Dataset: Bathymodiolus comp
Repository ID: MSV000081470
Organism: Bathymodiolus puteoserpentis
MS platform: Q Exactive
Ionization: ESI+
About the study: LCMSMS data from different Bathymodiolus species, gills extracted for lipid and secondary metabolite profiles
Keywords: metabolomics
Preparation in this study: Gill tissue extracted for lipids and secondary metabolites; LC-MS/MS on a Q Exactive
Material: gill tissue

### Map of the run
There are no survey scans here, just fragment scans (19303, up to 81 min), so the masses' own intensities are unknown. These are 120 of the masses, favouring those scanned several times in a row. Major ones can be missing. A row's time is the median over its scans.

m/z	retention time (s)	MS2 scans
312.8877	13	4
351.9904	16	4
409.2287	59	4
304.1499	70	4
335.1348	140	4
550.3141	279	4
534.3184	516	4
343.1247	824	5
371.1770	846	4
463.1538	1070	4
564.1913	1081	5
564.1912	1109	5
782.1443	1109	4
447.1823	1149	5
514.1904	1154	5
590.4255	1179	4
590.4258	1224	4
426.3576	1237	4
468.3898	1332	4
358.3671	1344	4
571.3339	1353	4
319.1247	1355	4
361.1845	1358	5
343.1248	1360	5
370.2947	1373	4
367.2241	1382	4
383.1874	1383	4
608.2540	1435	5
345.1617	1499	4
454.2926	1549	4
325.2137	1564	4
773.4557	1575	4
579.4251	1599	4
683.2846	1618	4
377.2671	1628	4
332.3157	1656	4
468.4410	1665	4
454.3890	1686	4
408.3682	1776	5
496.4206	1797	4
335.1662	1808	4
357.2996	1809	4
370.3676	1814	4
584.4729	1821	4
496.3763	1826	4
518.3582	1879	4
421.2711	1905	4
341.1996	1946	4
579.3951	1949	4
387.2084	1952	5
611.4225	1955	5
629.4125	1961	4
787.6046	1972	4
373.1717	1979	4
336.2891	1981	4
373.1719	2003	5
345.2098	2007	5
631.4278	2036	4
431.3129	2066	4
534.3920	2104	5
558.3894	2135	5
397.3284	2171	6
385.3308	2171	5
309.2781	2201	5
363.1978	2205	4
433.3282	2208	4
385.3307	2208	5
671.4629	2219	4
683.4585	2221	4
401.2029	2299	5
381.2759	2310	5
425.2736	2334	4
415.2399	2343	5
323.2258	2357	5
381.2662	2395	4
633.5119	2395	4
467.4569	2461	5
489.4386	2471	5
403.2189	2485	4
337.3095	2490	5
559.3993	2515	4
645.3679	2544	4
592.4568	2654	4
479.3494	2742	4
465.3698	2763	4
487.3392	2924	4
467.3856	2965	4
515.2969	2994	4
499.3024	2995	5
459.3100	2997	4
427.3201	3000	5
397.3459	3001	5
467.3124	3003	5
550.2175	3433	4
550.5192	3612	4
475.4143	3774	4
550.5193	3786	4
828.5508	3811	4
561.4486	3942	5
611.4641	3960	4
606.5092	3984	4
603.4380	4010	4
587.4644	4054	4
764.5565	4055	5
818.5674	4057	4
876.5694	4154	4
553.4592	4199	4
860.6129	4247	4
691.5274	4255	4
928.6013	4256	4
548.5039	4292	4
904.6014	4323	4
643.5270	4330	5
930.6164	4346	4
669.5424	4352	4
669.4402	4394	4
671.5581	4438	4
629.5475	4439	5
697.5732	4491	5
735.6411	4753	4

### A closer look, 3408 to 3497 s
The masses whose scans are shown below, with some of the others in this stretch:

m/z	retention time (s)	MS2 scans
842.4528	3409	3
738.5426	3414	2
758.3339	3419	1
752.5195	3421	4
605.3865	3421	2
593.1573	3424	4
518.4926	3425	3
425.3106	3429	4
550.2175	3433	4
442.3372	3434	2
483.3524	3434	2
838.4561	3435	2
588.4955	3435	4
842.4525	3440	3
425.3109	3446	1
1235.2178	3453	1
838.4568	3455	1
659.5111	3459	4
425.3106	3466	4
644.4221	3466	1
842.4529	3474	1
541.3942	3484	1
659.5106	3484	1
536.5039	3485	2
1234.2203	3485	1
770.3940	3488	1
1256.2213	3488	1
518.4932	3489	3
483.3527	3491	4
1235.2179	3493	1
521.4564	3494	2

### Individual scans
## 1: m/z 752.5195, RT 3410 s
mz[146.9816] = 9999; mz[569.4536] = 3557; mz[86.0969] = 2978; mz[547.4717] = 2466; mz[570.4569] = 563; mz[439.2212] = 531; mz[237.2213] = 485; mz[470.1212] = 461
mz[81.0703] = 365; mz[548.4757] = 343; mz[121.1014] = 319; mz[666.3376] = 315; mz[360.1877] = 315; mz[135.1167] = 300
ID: Composition C40H76NNaO8P+; not identified further. (p = 0.93).
Peak assignments:
- 86.0969: C5H12N+
- 146.9816: C2H5NaO4P+
- 237.2213: C16H29O+
- 569.4536: C35H62NaO4+

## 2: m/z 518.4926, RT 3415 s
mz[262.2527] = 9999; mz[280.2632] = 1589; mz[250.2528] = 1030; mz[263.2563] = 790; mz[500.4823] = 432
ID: Ion C34H64NO2+, likely [M+H-H2O]+ of C34H65NO3; structure open. (p = 0.97).
Peak assignments:
- 250.2528: C17H32N+
- 262.2527: C18H32N+
- 500.4823: C34H62NO+ (H2O lost)

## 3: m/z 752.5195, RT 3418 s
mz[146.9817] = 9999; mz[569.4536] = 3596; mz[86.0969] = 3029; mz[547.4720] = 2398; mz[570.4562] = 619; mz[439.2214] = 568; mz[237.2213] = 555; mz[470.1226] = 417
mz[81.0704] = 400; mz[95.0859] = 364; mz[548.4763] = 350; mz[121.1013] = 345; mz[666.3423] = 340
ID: Composition C40H76NNaO8P+; not identified further. (p = 0.93).
Peak assignments:
- 81.0704: C6H9+
- 86.0969: C5H12N+
- 146.9817: C2H5NaO4P+
- 237.2213: C16H29O+
- 569.4536: C35H62NaO4+

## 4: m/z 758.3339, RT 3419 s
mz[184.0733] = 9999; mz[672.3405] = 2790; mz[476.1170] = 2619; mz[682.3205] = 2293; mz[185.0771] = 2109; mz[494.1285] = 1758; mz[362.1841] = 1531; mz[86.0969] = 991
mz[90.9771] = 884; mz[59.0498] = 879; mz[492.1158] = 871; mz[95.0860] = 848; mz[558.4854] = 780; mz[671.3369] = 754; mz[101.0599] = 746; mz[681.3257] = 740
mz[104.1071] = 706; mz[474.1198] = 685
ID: By mass alone: 104.1071 C5H14NO+, 101.0599 C5H9O2+, 95.0860 C7H11+, 86.0969 C5H12N+, 59.0498 C3H7O+.

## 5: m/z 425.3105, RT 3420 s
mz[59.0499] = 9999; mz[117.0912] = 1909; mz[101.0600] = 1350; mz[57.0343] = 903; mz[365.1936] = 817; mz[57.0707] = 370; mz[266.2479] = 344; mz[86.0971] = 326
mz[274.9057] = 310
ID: PPG (7), CC(O)COC(C)COC(C)COC(C)COC(C)COC(C)COC(C)CO or a close isomer (C21H44O8, [M+H]+). (p = 0.93).
Peak assignments:
- 57.0343: C3H5O+
- 59.0499: C3H7O+
- 101.0600: C5H9O2+
- 117.0912: C6H13O2+
Structure candidates for C21H44O8 [M+H]+, most likely first:
- 0.48 PPG (7), CC(O)COC(C)COC(C)COC(C)COC(C)COC(C)COC(C)CO
- 0.52 other

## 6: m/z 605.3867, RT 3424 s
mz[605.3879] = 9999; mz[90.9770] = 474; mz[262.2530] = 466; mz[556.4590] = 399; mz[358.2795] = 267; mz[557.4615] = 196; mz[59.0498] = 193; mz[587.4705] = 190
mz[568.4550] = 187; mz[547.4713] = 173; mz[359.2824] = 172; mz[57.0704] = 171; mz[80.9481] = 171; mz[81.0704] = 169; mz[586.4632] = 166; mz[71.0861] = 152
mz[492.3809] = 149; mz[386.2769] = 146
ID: By mass alone: 81.0704 C6H9+, 71.0861 C5H11+, 59.0498 C3H7O+, 57.0704 C4H9+.

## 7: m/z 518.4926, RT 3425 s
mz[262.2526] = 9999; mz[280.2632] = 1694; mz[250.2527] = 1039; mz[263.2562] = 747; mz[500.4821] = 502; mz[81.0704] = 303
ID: Composition C34H64NO2+; not identified further.

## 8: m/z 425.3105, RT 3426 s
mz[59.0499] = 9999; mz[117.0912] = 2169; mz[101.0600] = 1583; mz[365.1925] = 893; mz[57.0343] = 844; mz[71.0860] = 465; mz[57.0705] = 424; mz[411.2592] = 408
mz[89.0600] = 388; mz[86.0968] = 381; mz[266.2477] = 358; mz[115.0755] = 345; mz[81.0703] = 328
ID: PPG (7), CC(O)COC(C)COC(C)COC(C)COC(C)COC(C)COC(C)CO or a close isomer (C21H44O8, [M+H]+). (p = 0.92).
Peak assignments:
- 57.0343: C3H5O+
- 57.0705: C4H9+
- 59.0499: C3H7O+
- 71.0860: C5H11+
- 101.0600: C5H9O2+
- 117.0912: C6H13O2+
Structure candidates for C21H44O8 [M+H]+, most likely first:
- 0.47 PPG (7), CC(O)COC(C)COC(C)COC(C)COC(C)COC(C)COC(C)CO
- 0.53 other

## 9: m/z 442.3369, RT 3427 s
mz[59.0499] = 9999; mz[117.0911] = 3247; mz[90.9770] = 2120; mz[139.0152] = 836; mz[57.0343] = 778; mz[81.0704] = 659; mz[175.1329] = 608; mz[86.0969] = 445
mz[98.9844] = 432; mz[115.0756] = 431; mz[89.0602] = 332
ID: PPG (7), CC(O)COC(C)COC(C)COC(C)COC(C)COC(C)COC(C)CO or a close isomer (C21H44O8, [M+NH4]+). (p = 0.92).
Peak assignments:
- 57.0343: C3H5O+
- 59.0499: C3H7O+
- 81.0704: C6H9+
- 115.0756: C6H11O2+
- 117.0911: C6H13O2+
- 175.1329: C9H19O3+
Structure candidates for C21H44O8 [M+NH4]+, most likely first:
- 0.33 PPG (7), CC(O)COC(C)COC(C)COC(C)COC(C)COC(C)COC(C)CO
- 0.06 CC(O)COCC(C)OCC(C)OCC(C)OCC(C)OCC(C)OCC(C)O
- 0.61 other

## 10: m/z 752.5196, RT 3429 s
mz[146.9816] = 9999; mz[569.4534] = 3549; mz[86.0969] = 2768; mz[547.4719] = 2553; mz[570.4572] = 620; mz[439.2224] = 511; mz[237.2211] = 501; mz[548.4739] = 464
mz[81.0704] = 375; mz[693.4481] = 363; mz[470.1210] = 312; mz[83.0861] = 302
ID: Composition C40H76NNaO8P+; not identified further. (p = 0.93).
Peak assignments:
- 86.0969: C5H12N+
- 146.9816: C2H5NaO4P+
- 237.2211: C16H29O+
- 439.2224: C21H37NaO6P+

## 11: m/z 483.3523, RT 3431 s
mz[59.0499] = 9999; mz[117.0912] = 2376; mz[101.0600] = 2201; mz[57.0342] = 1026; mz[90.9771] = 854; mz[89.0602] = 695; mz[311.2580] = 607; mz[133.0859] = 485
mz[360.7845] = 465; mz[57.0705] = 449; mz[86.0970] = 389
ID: [M+H]+ of C24H50O9. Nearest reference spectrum PPG (8), C(C)(COC(C)CO)OCC(C)OCC(C)OCC(C)OCC(C)OCC(C)OCC(C)O; the fit is partial, so an isomer is as likely.
Peak assignments:
- 57.0342: C3H5O+
- 59.0499: C3H7O+
- 117.0912: C6H13O2+

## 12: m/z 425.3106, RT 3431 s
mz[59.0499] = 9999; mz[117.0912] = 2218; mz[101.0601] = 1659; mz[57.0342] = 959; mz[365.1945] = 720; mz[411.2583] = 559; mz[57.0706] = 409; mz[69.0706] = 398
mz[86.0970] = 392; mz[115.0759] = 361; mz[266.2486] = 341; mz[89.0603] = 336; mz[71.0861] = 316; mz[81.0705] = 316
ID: PPG (7), CC(O)COC(C)COC(C)COC(C)COC(C)COC(C)COC(C)CO or a close isomer (C21H44O8, [M+H]+). (p = 0.92). Class: Organooxygen compounds.
Peak assignments:
- 57.0342: C3H5O+
- 57.0706: C4H9+
- 59.0499: C3H7O+
- 101.0601: C5H9O2+
- 117.0912: C6H13O2+
Structure candidates for C21H44O8 [M+H]+, most likely first:
- 0.48 PPG (7), CC(O)COC(C)COC(C)COC(C)COC(C)COC(C)COC(C)CO
- 0.52 other

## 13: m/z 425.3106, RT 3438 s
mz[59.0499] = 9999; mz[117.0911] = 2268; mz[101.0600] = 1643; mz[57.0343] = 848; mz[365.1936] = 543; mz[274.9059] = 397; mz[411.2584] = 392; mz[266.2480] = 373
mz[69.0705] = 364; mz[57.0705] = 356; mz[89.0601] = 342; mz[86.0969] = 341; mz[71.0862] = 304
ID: PPG (7), CC(O)COC(C)COC(C)COC(C)COC(C)COC(C)COC(C)CO or a close isomer (C21H44O8, [M+H]+). (p = 0.93).
Peak assignments:
- 57.0343: C3H5O+
- 59.0499: C3H7O+
- 101.0600: C5H9O2+
- 117.0911: C6H13O2+
Structure candidates for C21H44O8 [M+H]+, most likely first:
- 0.48 PPG (7), CC(O)COC(C)COC(C)COC(C)COC(C)COC(C)COC(C)CO
- 0.52 other

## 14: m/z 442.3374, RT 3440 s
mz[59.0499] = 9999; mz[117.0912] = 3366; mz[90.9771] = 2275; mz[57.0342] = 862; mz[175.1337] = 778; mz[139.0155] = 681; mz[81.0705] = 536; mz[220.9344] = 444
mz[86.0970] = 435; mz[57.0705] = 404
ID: PPG (7), CC(O)COC(C)COC(C)COC(C)COC(C)COC(C)COC(C)CO or a close isomer (C21H44O8, [M+NH4]+). (p = 0.92).
Peak assignments:
- 57.0342: C3H5O+
- 57.0705: C4H9+
- 59.0499: C3H7O+
- 81.0705: C6H9+
- 117.0912: C6H13O2+
- 175.1337: C9H19O3+
Structure candidates for C21H44O8 [M+NH4]+, most likely first:
- 0.34 PPG (7), CC(O)COC(C)COC(C)COC(C)COC(C)COC(C)COC(C)CO
- 0.06 CC(O)COCC(C)OCC(C)OCC(C)OCC(C)OCC(C)OCC(C)O
- 0.60 other

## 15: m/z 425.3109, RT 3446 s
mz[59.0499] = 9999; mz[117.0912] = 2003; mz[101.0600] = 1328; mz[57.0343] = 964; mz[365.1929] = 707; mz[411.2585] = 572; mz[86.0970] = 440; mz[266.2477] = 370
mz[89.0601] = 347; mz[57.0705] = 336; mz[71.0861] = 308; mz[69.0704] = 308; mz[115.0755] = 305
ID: PPG (7), CC(O)COC(C)COC(C)COC(C)COC(C)COC(C)COC(C)CO or a close isomer (C21H44O8, [M+H]+). (p = 0.92). Class: Organooxygen compounds.
Peak assignments:
- 57.0343: C3H5O+
- 59.0499: C3H7O+
- 101.0600: C5H9O2+
- 117.0912: C6H13O2+
Structure candidates for C21H44O8 [M+H]+, most likely first:
- 0.48 PPG (7), CC(O)COC(C)COC(C)COC(C)COC(C)COC(C)COC(C)CO
- 0.52 other

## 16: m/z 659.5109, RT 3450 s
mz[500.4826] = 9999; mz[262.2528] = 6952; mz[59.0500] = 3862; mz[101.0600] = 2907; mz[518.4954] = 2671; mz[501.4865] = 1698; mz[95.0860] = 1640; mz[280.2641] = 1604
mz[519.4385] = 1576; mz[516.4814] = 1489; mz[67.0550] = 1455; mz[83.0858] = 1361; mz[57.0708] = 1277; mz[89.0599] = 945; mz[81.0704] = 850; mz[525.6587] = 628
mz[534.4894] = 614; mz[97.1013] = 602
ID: Ion C36H72N2O6P+, likely [M+H]+ of C36H71N2O6P; structure open. (p = 0.99).
Peak assignments:
- 57.0708: C4H9+
- 59.0500: C3H7O+
- 67.0550: C5H7+
- 81.0704: C6H9+
- 83.0858: C6H11+
- 95.0860: C7H11+
- 97.1013: C7H13+
- 101.0600: C5H9O2+
- 262.2528: C18H32N+
- 280.2641: C18H34NO+
- 500.4826: C34H62NO+
- 518.4954: C34H64NO2+
- 534.4894: C34H64NO3+

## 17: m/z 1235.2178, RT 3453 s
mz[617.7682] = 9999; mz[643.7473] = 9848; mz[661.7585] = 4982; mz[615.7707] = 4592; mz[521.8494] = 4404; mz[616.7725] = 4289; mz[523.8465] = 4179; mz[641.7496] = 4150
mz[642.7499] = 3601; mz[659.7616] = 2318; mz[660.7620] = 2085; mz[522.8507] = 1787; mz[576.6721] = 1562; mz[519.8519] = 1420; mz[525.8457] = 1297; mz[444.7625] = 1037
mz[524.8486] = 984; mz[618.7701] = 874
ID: No confident match or formula.

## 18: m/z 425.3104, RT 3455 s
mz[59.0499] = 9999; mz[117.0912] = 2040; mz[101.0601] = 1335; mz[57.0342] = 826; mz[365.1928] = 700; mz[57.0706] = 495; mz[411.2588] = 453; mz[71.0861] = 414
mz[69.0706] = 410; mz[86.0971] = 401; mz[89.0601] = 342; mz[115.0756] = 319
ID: PPG (7), CC(O)COC(C)COC(C)COC(C)COC(C)COC(C)COC(C)CO or a close isomer (C21H44O8, [M+H]+). (p = 0.93).
Peak assignments:
- 57.0342: C3H5O+
- 57.0706: C4H9+
- 59.0499: C3H7O+
- 69.0706: C5H9+
- 71.0861: C5H11+
- 101.0601: C5H9O2+
- 117.0912: C6H13O2+
Structure candidates for C21H44O8 [M+H]+, most likely first:
- 0.48 PPG (7), CC(O)COC(C)COC(C)COC(C)COC(C)COC(C)COC(C)CO
- 0.52 other

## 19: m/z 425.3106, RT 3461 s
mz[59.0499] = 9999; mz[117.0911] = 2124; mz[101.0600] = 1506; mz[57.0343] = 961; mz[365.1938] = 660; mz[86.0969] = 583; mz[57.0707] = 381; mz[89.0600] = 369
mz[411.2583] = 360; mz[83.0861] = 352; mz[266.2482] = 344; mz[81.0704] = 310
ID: PPG (7), CC(O)COC(C)COC(C)COC(C)COC(C)COC(C)COC(C)CO or a close isomer (C21H44O8, [M+H]+). (p = 0.92).
Peak assignments:
- 57.0343: C3H5O+
- 59.0499: C3H7O+
- 101.0600: C5H9O2+
- 117.0911: C6H13O2+
Structure candidates for C21H44O8 [M+H]+, most likely first:
- 0.48 PPG (7), CC(O)COC(C)COC(C)COC(C)COC(C)COC(C)COC(C)CO
- 0.52 other

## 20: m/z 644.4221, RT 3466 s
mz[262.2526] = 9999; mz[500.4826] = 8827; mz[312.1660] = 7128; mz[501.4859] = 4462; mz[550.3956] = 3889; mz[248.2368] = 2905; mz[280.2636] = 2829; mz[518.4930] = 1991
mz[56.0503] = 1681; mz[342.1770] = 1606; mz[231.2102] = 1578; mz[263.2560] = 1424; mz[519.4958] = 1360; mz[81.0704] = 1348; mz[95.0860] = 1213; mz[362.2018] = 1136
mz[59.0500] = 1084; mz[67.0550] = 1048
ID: By mass alone: 95.0860 C7H11+, 81.0704 C6H9+, 67.0550 C5H7+.

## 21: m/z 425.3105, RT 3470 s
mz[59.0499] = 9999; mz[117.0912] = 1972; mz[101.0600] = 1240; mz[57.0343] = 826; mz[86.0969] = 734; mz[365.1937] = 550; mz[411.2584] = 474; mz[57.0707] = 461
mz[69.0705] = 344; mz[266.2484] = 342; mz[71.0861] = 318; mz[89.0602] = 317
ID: PPG (7), CC(O)COC(C)COC(C)COC(C)COC(C)COC(C)COC(C)CO or a close isomer (C21H44O8, [M+H]+). (p = 0.92). Class: Organooxygen compounds.
Peak assignments:
- 57.0343: C3H5O+
- 57.0707: C4H9+
- 59.0499: C3H7O+
- 101.0600: C5H9O2+
- 117.0912: C6H13O2+
Structure candidates for C21H44O8 [M+H]+, most likely first:
- 0.48 PPG (7), CC(O)COC(C)COC(C)COC(C)COC(C)COC(C)COC(C)CO
- 0.52 other

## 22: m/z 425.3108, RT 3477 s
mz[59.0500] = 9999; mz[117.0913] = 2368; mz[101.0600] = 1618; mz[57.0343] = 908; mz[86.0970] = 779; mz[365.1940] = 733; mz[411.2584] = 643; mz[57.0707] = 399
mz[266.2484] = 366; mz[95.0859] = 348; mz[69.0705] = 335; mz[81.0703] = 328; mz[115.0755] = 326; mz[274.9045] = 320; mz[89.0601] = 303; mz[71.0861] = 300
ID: PPG (7), CC(O)COC(C)COC(C)COC(C)COC(C)COC(C)COC(C)CO or a close isomer (C21H44O8, [M+H]+). (p = 0.92).
Peak assignments:
- 57.0343: C3H5O+
- 59.0500: C3H7O+
- 101.0600: C5H9O2+
- 117.0913: C6H13O2+
Structure candidates for C21H44O8 [M+H]+, most likely first:
- 0.47 PPG (7), CC(O)COC(C)COC(C)COC(C)COC(C)COC(C)COC(C)CO
- 0.53 other

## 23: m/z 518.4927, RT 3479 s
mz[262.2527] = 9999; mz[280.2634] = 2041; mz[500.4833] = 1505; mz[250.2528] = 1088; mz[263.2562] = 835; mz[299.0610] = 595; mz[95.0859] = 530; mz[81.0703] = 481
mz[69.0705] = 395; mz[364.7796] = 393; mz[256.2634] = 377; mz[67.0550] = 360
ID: Ion C34H64NO2+, likely [M+H-H2O]+ of C34H65NO3; structure open. (p = 0.94).
Peak assignments:
- 81.0703: C6H9+
- 95.0859: C7H11+
- 250.2528: C17H32N+
- 262.2527: C18H32N+
- 280.2634: C18H34NO+
- 500.4833: C34H62NO+ (H2O lost)

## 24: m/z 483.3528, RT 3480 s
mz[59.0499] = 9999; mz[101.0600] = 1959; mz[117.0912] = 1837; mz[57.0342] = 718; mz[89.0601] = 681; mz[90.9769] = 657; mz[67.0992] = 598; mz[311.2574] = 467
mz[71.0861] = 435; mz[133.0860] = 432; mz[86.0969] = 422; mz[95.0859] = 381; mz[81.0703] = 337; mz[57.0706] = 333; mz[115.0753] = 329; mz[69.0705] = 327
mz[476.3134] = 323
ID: Tentative: PPG (8) (C24H50O9, [M+H]+), C(OC(C)COC(C)COC(C)CO)C(C)OCC(C)OCC(C)OCC(C)OCC(C)O, or a close isomer.
Peak assignments:
- 57.0342: C3H5O+
- 59.0499: C3H7O+
- 115.0753: C6H11O2+
- 117.0912: C6H13O2+

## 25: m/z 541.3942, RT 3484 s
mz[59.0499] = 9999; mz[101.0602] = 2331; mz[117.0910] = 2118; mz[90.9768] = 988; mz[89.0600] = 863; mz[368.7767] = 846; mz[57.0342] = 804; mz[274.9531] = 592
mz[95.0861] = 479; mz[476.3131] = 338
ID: Tentative: PPG (9) (C27H56O10, [M+H]+), CC(COC(C)COC(C)CO)OCC(C)OCC(C)OCC(C)OCC(C)OCC(C)OCC(C)O, or a close isomer.
Peak assignments:
- 57.0342: C3H5O+
- 59.0499: C3H7O+
- 117.0910: C6H13O2+

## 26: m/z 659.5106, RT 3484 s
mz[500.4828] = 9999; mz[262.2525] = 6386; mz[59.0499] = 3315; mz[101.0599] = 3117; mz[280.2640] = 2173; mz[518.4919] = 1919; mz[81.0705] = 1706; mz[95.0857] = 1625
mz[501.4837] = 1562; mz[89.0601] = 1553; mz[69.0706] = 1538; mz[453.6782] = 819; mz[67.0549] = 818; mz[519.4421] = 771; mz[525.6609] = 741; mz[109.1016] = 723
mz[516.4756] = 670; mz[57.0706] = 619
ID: Ion C36H72N2O6P+, likely [M+H]+ of C36H71N2O6P; structure open. (p = 0.98).
Peak assignments:
- 57.0706: C4H9+
- 59.0499: C3H7O+
- 67.0549: C5H7+
- 69.0706: C5H9+
- 81.0705: C6H9+
- 95.0857: C7H11+
- 101.0599: C5H9O2+
- 109.1016: C8H13+
- 280.2640: C18H34NO+
- 500.4828: C34H62NO+

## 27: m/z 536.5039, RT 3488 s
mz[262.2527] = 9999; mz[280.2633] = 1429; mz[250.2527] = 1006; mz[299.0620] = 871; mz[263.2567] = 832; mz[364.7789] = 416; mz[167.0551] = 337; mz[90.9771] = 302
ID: Ion C34H66NO3+, likely [M+H]+ of C34H65NO3; structure open. (p = 0.99).
Peak assignments:
- 250.2527: C17H32N+
- 262.2527: C18H32N+
- 280.2633: C18H34NO+

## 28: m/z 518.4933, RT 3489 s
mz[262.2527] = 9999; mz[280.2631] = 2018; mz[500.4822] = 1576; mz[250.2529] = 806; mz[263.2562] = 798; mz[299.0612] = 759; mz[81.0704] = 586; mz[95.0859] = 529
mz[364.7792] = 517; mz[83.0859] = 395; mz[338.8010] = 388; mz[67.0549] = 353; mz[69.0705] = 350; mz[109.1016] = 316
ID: Ion C34H64NO2+, likely [M+H-H2O]+ of C34H65NO3; structure open. (p = 0.94).
Peak assignments:
- 81.0704: C6H9+
- 95.0859: C7H11+
- 250.2529: C17H32N+
- 262.2527: C18H32N+
- 500.4822: C34H62NO+ (H2O lost)

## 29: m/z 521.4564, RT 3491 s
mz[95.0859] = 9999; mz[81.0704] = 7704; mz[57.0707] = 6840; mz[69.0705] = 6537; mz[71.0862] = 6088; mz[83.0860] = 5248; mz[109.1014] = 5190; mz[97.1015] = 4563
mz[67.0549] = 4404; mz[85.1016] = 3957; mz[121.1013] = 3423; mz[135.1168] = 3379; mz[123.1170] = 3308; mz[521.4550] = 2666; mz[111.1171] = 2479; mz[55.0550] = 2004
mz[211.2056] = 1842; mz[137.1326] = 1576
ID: Ion C33H61O4+, likely [M+H-H2O]+ of C33H62O5; structure open. (p = 0.92).
Peak assignments:
- 55.0550: C4H7+
- 57.0707: C4H9+
- 67.0549: C5H7+
- 69.0705: C5H9+
- 71.0862: C5H11+
- 81.0704: C6H9+
- 83.0860: C6H11+
- 85.1016: C6H13+
- 95.0859: C7H11+
- 97.1015: C7H13+
- 109.1014: C8H13+
- 111.1171: C8H15+
- 121.1013: C9H13+
- 123.1170: C9H15+
- 135.1168: C10H15+
- 137.1326: C10H17+
- 211.2056: C14H27O+
- 521.4550: C33H61O4+ precursor

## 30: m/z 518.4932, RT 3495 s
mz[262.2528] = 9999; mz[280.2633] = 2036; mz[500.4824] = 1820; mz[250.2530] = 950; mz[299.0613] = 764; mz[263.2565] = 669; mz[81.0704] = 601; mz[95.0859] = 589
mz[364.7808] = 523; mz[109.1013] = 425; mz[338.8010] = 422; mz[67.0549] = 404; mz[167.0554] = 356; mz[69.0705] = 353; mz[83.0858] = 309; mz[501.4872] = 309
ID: Composition C34H64NO2+; not identified further. (p = 1.00).
Peak assignments:
- 67.0549: C5H7+
- 81.0704: C6H9+
- 95.0859: C7H11+
- 109.1013: C8H13+
- 250.2530: C17H32N+
- 262.2528: C18H32N+
- 280.2633: C18H34NO+
- 500.4824: C34H62NO+ (H2O lost)

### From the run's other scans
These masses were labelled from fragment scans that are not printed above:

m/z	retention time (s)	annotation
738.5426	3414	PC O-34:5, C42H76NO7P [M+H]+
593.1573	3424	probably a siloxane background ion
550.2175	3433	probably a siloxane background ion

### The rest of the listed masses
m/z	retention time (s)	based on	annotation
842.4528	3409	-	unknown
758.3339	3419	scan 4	unknown
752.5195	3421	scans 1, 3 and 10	C40H76NNaO8P+
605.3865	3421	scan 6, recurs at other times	unknown (perhaps background, or a peak's tail)
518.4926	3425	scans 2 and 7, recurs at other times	probably C34H65NO3 [M+H-H2O]+ (perhaps background, or a peak's tail)
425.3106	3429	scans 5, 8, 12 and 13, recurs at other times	PPG (7) or an isomer, C21H44O8 [M+H]+, usually a lab contaminant (perhaps background, or a peak's tail)
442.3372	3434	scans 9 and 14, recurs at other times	PPG (7) or an isomer, C21H44O8 [M+NH4]+, usually a lab contaminant (perhaps background, or a peak's tail)
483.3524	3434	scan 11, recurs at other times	tentatively PPG (8) or an isomer, C24H50O9 [M+H]+, usually a lab contaminant (perhaps background, or a peak's tail)
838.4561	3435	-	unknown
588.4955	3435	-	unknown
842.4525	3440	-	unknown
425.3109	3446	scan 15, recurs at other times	PPG (7) or an isomer, C21H44O8 [M+H]+, usually a lab contaminant (perhaps background, or a peak's tail)
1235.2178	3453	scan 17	unknown
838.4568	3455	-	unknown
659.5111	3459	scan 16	probably C36H71N2O6P [M+H]+
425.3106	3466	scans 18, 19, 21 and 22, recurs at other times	PPG (7) or an isomer, C21H44O8 [M+H]+, usually a lab contaminant (perhaps background, or a peak's tail)
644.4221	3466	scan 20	unknown
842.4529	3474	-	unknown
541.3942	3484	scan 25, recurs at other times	tentatively PPG (9) or an isomer, C27H56O10 [M+H]+, usually a lab contaminant (perhaps background, or a peak's tail)
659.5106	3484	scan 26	probably C36H71N2O6P [M+H]+
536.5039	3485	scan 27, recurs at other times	probably C34H65NO3 [M+H]+ (perhaps background, or a peak's tail)
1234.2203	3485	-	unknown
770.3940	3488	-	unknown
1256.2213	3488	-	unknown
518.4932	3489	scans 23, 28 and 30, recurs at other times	probably C34H65NO3 [M+H-H2O]+ (perhaps background, or a peak's tail)
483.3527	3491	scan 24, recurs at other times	tentatively PPG (8) or an isomer, C24H50O9 [M+H]+, usually a lab contaminant (perhaps background, or a peak's tail)
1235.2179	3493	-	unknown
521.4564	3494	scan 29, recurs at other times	probably C33H62O5 [M+H-H2O]+ (perhaps background, or a peak's tail)